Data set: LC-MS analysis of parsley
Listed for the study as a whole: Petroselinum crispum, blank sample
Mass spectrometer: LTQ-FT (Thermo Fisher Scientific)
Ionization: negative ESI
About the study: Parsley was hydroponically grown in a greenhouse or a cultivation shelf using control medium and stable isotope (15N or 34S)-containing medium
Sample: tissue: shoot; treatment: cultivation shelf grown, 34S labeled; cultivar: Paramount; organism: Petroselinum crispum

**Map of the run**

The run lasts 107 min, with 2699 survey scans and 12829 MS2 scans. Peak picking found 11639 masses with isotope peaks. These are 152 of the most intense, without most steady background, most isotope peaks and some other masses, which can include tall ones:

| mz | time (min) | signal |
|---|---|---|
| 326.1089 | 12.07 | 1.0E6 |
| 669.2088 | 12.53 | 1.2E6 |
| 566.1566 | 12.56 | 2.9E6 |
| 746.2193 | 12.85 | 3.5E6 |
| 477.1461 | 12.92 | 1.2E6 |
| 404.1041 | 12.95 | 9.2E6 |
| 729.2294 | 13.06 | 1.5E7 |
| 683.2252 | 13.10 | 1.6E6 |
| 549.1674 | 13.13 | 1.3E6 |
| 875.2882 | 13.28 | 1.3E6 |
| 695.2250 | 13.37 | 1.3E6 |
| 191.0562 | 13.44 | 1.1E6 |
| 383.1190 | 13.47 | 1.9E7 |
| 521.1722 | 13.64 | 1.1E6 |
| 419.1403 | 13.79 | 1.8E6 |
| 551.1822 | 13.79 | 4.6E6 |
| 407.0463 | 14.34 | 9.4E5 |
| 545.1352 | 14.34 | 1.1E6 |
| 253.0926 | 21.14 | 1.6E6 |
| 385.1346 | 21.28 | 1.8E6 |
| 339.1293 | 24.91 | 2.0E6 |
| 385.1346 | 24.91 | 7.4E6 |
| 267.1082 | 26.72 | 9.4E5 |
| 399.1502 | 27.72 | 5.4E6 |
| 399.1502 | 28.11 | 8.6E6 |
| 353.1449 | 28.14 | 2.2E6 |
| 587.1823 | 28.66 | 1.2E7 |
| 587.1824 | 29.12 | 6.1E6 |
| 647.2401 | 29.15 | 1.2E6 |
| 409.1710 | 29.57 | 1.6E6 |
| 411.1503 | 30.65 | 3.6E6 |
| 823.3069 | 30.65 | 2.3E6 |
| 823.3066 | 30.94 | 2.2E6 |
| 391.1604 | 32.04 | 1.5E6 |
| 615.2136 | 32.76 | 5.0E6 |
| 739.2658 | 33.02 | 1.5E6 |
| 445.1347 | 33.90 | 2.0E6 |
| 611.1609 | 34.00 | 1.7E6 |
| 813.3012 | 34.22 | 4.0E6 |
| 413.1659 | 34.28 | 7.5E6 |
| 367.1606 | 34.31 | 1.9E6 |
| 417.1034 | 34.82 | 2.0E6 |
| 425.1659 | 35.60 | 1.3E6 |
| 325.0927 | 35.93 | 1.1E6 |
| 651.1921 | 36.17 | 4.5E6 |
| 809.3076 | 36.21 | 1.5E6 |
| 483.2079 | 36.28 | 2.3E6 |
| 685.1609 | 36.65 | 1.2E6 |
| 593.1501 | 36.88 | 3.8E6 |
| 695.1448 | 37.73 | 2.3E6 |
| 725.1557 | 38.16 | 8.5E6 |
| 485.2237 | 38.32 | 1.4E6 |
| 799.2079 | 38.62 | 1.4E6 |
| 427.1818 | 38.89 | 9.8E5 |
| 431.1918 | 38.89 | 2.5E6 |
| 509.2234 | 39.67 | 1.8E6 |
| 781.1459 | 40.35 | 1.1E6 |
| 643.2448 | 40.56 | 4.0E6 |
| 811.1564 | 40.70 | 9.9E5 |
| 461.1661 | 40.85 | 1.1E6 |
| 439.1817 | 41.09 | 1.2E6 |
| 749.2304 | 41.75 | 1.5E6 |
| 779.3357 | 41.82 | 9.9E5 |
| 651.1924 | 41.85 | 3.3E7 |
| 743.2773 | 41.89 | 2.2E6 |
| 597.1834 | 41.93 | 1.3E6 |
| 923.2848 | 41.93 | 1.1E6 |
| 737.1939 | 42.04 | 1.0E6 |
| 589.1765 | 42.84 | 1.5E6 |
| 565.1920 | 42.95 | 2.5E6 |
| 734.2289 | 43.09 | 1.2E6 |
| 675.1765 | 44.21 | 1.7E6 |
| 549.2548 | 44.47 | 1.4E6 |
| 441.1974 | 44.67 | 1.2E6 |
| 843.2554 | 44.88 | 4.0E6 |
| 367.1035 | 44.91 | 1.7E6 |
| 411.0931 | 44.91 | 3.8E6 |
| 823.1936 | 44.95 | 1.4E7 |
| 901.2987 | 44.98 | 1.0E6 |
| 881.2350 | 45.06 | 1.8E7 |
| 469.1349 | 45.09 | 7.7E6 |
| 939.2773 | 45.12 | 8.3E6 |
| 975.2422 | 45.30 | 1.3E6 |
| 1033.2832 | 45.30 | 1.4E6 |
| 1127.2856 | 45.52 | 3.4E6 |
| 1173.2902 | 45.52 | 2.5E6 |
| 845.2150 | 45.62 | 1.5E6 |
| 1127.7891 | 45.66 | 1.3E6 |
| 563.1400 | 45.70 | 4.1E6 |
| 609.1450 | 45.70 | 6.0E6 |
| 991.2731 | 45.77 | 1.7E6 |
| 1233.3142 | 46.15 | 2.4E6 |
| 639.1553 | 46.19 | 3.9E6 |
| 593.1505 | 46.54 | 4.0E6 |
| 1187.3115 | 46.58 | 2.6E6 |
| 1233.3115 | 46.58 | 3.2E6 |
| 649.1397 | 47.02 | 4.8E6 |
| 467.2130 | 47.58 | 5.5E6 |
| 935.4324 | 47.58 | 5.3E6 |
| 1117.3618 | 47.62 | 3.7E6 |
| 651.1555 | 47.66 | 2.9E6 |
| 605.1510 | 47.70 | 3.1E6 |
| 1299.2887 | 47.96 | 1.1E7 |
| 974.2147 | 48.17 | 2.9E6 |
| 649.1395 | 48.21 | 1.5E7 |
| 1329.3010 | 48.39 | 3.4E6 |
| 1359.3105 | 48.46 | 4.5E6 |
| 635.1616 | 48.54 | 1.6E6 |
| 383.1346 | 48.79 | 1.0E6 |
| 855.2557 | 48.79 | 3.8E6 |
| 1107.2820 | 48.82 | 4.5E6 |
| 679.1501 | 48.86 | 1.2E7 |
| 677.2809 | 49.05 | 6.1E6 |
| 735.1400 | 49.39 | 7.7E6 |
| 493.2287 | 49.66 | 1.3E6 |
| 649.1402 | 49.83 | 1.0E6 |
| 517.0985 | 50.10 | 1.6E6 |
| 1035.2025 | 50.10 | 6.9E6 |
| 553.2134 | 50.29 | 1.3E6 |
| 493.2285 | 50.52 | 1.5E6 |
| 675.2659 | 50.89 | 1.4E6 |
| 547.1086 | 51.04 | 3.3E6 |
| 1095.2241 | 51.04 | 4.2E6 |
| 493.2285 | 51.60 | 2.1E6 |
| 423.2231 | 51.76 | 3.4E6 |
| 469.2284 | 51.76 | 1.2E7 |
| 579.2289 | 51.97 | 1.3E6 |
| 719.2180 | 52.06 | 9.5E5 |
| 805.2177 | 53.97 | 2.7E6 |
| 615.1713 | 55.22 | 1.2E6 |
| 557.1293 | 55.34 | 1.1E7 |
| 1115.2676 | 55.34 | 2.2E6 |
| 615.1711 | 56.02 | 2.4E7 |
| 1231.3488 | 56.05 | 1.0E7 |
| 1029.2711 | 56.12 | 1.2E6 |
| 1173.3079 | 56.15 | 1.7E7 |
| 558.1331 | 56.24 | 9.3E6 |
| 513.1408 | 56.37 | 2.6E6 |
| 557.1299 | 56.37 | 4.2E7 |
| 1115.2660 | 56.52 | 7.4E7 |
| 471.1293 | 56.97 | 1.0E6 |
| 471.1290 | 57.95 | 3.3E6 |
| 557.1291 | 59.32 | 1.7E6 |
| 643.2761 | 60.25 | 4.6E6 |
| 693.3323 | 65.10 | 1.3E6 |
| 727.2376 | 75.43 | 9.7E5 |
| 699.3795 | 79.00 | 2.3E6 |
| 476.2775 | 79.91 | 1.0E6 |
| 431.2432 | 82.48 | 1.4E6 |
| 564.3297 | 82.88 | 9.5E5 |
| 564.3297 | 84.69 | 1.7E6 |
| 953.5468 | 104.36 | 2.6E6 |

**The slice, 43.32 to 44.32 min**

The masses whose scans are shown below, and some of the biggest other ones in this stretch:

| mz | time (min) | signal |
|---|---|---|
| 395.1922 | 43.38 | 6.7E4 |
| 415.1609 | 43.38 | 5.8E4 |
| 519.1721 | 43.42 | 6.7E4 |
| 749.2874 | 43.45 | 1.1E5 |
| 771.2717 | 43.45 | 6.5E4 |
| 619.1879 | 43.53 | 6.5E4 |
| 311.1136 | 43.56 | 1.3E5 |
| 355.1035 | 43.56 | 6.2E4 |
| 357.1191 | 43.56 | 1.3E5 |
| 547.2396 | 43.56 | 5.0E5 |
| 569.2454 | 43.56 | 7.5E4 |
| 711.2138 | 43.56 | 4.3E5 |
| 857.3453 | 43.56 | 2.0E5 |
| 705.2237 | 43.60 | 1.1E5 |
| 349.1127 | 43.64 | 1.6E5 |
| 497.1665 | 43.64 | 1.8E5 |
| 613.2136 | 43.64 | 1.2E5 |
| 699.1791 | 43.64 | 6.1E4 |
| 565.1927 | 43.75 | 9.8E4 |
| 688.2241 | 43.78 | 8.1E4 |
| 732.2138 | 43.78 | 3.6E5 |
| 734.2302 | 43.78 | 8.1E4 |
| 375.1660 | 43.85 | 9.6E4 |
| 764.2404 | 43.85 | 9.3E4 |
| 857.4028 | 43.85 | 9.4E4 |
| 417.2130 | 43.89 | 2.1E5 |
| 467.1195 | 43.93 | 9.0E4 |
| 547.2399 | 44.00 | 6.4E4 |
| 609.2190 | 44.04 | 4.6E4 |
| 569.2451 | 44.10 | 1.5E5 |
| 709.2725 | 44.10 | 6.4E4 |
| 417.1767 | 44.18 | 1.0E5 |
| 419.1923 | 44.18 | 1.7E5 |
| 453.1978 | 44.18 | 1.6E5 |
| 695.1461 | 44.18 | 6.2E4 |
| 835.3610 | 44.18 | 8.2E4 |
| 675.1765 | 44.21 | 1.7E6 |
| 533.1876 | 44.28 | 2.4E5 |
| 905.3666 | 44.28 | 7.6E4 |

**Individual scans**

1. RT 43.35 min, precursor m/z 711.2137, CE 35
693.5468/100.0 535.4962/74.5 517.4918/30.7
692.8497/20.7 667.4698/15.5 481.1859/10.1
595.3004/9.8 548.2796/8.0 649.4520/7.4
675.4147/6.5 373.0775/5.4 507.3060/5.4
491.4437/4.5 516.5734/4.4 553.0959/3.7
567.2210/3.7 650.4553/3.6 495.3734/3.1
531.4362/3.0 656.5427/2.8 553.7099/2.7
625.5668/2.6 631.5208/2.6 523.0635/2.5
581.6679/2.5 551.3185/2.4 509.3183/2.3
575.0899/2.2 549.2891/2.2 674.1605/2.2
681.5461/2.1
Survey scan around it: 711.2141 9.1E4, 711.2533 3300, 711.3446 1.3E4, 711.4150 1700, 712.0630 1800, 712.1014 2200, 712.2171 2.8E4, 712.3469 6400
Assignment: Ion formula probably C32H39O18-. Much of the strong signal is not assigned to this ion.

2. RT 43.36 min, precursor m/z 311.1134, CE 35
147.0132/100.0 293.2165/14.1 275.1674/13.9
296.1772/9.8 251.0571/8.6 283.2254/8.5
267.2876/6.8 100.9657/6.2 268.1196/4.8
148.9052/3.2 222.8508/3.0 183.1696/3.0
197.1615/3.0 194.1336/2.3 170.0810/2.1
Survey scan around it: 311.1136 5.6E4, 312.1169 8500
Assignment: Ion formula probably C15H19O7-. Much of the strong signal is not assigned to this ion.

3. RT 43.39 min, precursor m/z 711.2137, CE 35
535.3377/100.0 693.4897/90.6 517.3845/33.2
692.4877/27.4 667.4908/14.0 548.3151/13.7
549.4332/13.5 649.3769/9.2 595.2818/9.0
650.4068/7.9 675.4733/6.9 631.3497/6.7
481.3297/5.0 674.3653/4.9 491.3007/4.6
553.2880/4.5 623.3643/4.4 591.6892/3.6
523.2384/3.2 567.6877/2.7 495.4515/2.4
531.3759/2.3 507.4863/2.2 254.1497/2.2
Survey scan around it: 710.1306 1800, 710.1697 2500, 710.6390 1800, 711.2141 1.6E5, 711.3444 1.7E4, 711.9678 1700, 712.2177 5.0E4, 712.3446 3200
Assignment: Ion formula probably C32H39O18-. A better scan would help confirm this. Much of the strong signal is not assigned to this ion.

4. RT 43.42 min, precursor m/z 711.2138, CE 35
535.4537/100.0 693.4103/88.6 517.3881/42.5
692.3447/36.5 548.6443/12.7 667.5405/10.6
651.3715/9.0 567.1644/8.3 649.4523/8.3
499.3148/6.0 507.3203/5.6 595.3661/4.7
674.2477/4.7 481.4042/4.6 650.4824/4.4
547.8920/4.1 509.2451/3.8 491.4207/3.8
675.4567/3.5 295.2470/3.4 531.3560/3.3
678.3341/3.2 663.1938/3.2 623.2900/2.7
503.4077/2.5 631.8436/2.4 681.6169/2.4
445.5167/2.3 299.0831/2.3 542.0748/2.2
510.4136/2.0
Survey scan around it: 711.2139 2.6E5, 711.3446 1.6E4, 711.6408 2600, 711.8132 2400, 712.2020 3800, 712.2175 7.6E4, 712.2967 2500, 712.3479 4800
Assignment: Ion formula probably C32H39O18-. Much of the strong signal is not assigned to this ion.

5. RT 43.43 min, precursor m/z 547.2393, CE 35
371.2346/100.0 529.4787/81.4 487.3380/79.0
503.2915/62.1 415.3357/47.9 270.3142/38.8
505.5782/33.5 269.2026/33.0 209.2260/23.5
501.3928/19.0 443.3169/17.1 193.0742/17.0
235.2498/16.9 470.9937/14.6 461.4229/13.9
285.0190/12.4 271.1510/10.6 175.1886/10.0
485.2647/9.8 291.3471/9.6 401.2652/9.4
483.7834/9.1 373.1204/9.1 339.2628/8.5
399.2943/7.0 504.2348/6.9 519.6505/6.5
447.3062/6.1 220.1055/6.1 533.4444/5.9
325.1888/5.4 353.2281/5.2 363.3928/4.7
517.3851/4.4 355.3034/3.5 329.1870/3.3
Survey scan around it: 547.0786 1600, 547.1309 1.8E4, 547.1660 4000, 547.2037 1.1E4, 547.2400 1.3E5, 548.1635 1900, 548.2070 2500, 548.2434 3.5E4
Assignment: Ion formula C25H39O13-; adduct and structure open. A better scan would help confirm this. Much of the strong signal is not assigned to this ion.

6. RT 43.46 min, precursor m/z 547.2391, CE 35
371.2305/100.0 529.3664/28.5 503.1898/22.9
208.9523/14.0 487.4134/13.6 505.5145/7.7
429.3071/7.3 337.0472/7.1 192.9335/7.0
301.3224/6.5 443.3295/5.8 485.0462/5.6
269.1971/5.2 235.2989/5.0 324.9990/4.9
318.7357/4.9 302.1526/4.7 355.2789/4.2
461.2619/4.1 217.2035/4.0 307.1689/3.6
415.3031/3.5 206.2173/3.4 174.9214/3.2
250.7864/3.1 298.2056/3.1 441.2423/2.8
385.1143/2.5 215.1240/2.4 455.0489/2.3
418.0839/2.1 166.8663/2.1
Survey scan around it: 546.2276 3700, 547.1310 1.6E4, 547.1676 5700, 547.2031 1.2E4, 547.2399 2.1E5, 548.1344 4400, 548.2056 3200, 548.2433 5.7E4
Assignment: Ion formula C25H39O13-; adduct and structure open. A better scan would help confirm this.

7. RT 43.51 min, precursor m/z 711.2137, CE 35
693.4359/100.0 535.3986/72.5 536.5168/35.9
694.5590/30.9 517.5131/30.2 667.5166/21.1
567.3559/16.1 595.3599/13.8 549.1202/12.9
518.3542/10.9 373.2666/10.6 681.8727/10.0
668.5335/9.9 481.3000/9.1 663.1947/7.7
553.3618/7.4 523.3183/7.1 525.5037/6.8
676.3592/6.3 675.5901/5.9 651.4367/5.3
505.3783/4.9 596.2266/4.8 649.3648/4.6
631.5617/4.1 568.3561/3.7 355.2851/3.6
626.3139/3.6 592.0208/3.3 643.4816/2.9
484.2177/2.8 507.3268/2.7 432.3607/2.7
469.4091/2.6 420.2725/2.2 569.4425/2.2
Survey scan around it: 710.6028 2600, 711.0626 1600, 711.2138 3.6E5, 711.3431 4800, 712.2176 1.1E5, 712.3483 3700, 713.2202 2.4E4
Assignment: Ion formula probably C32H39O18-. Much of the strong signal is not assigned to this ion.

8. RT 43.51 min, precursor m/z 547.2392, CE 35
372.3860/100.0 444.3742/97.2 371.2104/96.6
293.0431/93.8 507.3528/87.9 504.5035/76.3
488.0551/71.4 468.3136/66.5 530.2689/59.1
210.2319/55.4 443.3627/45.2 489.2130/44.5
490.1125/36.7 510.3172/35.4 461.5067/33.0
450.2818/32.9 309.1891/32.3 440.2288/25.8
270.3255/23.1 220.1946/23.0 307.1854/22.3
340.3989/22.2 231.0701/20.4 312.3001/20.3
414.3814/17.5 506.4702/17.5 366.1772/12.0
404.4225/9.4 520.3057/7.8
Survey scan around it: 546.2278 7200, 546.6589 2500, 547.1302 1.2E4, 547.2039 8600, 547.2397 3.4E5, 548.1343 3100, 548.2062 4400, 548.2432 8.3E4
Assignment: Ion formula C25H39O13-; adduct and structure open. A better scan would help confirm this. Much of the strong signal is not assigned to this ion.

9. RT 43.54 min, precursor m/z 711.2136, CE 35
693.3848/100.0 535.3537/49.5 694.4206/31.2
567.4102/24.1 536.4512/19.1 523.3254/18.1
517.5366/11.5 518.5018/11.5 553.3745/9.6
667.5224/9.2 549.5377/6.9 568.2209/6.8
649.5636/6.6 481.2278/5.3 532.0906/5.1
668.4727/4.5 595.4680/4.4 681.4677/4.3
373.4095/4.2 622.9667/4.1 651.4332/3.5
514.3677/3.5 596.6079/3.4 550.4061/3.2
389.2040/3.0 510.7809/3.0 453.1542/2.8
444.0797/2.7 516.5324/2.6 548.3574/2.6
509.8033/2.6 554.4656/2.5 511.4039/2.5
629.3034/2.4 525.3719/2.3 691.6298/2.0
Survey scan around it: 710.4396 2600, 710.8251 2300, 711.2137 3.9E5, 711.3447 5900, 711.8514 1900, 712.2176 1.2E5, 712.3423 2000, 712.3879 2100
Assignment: Ion formula probably C32H39O18-. Much of the strong signal is not assigned to this ion.

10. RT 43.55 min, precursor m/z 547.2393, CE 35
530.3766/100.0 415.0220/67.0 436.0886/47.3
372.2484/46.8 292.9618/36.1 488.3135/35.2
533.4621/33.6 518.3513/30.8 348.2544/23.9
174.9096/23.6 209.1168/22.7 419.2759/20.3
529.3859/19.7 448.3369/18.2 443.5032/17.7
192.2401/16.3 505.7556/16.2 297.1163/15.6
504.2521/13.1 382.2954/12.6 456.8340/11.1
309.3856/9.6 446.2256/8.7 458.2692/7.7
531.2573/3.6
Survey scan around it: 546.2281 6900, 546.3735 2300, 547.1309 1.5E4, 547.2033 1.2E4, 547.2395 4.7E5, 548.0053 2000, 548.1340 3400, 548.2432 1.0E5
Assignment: Ion formula C25H39O13-; adduct and structure open. A better scan would help confirm this. Much of the strong signal is not assigned to this ion.

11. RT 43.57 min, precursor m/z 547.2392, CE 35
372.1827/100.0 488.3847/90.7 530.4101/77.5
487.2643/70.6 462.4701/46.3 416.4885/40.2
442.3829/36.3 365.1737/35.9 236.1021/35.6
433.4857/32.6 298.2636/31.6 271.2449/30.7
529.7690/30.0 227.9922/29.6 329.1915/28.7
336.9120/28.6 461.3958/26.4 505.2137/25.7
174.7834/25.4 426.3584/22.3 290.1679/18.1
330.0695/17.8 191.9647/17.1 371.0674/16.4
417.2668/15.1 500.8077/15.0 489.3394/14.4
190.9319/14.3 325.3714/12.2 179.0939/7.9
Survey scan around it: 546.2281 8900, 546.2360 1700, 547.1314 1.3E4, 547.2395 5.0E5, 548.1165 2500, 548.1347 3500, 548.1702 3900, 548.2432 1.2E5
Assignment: Ion formula C25H39O13-; adduct and structure open. A better scan would help confirm this. Much of the strong signal is not assigned to this ion.

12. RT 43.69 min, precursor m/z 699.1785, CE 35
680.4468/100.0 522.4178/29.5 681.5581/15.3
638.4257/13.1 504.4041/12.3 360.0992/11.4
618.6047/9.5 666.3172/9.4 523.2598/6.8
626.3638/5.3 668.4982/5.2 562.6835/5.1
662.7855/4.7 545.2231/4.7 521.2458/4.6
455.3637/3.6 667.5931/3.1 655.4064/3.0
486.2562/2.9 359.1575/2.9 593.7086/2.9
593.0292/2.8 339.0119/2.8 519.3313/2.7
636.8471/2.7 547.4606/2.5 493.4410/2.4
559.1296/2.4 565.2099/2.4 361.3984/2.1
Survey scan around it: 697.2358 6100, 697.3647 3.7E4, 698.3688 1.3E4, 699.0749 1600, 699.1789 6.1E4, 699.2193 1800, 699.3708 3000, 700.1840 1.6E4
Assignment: Ion formula probably C30H35O19-. Much of the strong signal is not assigned to this ion.

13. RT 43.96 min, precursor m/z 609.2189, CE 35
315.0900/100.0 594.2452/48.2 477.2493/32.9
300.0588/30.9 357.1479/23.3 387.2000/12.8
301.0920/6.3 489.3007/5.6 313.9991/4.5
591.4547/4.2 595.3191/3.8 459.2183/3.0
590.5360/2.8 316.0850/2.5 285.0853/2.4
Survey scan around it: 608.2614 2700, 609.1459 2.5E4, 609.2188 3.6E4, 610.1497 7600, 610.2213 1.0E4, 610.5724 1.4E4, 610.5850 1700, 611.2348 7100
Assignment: Ion formula probably C29H37O14-.

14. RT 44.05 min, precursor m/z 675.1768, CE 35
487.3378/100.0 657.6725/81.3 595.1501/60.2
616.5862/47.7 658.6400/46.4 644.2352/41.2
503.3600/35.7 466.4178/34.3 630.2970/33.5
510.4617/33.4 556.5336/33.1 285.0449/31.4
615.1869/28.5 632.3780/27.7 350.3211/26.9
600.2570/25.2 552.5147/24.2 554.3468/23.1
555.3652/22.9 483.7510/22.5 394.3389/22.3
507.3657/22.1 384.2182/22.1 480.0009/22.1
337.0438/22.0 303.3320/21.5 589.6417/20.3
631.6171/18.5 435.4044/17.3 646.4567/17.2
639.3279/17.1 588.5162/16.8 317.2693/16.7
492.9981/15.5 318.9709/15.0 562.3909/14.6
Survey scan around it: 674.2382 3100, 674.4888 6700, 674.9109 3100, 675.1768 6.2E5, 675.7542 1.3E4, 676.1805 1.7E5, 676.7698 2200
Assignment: Ion formula probably C28H35O19-. Much of the strong signal is not assigned to this ion.

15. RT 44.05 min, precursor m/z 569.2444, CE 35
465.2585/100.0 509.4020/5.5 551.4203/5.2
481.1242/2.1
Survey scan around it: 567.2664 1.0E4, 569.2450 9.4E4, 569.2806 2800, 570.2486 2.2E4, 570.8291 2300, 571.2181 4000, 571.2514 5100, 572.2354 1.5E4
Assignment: Candidate ion formulas, none certain: C37H33N2O4-, score 0.26.

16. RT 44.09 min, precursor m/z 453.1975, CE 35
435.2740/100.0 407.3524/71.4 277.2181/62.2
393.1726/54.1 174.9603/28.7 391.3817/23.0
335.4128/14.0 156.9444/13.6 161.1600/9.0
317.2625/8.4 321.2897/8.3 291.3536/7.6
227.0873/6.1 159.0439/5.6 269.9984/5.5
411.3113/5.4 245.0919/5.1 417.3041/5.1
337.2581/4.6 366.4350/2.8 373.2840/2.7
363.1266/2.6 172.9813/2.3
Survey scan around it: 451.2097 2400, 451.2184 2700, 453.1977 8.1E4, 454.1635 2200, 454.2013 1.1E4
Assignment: Ion formula probably C19H33O12-. Much of the strong signal is not assigned to this ion.

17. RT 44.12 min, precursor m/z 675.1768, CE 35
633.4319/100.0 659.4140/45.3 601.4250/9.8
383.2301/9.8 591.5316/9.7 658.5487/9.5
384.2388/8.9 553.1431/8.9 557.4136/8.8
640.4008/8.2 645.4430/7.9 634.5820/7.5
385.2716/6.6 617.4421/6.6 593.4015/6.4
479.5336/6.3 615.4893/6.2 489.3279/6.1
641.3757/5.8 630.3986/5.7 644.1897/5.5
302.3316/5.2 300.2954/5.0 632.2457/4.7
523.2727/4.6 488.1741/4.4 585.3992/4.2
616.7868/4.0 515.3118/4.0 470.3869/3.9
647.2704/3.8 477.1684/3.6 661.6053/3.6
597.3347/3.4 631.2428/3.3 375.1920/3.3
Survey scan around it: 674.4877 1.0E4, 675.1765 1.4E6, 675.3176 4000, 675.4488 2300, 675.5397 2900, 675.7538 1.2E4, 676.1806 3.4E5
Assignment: Ion formula probably C28H35O19-. Much of the strong signal is not assigned to this ion.

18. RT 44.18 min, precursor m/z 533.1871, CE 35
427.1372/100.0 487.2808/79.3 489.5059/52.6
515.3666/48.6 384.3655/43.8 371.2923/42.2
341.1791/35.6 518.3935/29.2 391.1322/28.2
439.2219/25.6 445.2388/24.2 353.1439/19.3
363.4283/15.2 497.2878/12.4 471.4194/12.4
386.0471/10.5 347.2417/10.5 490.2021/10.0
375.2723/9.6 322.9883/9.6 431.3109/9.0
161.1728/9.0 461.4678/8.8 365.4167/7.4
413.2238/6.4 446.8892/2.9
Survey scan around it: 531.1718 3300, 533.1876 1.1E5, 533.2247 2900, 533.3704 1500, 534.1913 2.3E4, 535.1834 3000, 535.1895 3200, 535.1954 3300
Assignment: Ion formula probably C23H33O14-. Another ion of the same compound would help confirm this. Much of the strong signal is not assigned to this ion.

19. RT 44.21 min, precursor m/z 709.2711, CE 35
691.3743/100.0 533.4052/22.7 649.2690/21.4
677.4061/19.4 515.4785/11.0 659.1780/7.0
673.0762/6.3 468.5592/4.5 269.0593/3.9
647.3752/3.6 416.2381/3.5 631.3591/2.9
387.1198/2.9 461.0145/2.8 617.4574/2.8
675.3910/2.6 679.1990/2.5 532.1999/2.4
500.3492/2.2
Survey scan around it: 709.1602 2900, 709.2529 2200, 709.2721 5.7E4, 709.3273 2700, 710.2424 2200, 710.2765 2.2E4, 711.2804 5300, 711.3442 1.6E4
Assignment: Ion formula probably C34H45O16-. Much of the strong signal is not assigned to this ion.

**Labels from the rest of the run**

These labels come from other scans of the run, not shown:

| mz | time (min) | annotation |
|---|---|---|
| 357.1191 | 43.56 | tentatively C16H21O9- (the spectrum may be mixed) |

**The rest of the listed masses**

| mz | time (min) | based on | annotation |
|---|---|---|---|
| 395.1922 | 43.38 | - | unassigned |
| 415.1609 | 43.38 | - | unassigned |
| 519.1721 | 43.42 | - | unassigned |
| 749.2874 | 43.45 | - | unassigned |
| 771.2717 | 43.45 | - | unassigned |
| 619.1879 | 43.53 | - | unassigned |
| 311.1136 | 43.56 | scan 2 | tentatively C15H19O7- (the spectrum may be mixed) |
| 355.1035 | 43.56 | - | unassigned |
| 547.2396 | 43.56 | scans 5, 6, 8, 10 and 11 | probably C25H39O13- (the spectrum may be mixed) |
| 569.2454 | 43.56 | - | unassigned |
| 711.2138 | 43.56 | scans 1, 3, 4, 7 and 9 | tentatively C32H39O18- (the spectrum may be mixed) |
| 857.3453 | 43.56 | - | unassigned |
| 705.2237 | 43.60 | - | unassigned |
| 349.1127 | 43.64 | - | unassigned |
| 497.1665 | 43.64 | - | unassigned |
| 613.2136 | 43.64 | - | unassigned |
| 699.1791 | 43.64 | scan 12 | tentatively C30H35O19- (the spectrum may be mixed) |
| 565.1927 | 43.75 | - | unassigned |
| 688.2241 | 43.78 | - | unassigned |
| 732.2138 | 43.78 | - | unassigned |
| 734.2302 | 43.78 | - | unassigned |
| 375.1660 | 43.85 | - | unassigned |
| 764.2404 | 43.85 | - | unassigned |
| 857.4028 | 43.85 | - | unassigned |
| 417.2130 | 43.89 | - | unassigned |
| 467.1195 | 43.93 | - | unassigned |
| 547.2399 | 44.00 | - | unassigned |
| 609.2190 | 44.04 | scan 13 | tentatively C29H37O14- |
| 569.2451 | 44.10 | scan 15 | unassigned |
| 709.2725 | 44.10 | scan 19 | tentatively C34H45O16- (the spectrum may be mixed) |
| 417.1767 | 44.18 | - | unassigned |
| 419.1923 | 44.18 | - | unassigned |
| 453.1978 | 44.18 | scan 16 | tentatively C19H33O12- (the spectrum may be mixed) |
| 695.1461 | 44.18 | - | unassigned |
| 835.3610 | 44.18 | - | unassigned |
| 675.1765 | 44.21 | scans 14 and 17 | tentatively C28H35O19- (the spectrum may be mixed) |
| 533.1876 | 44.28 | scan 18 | tentatively C23H33O14- (the spectrum may be mixed) |
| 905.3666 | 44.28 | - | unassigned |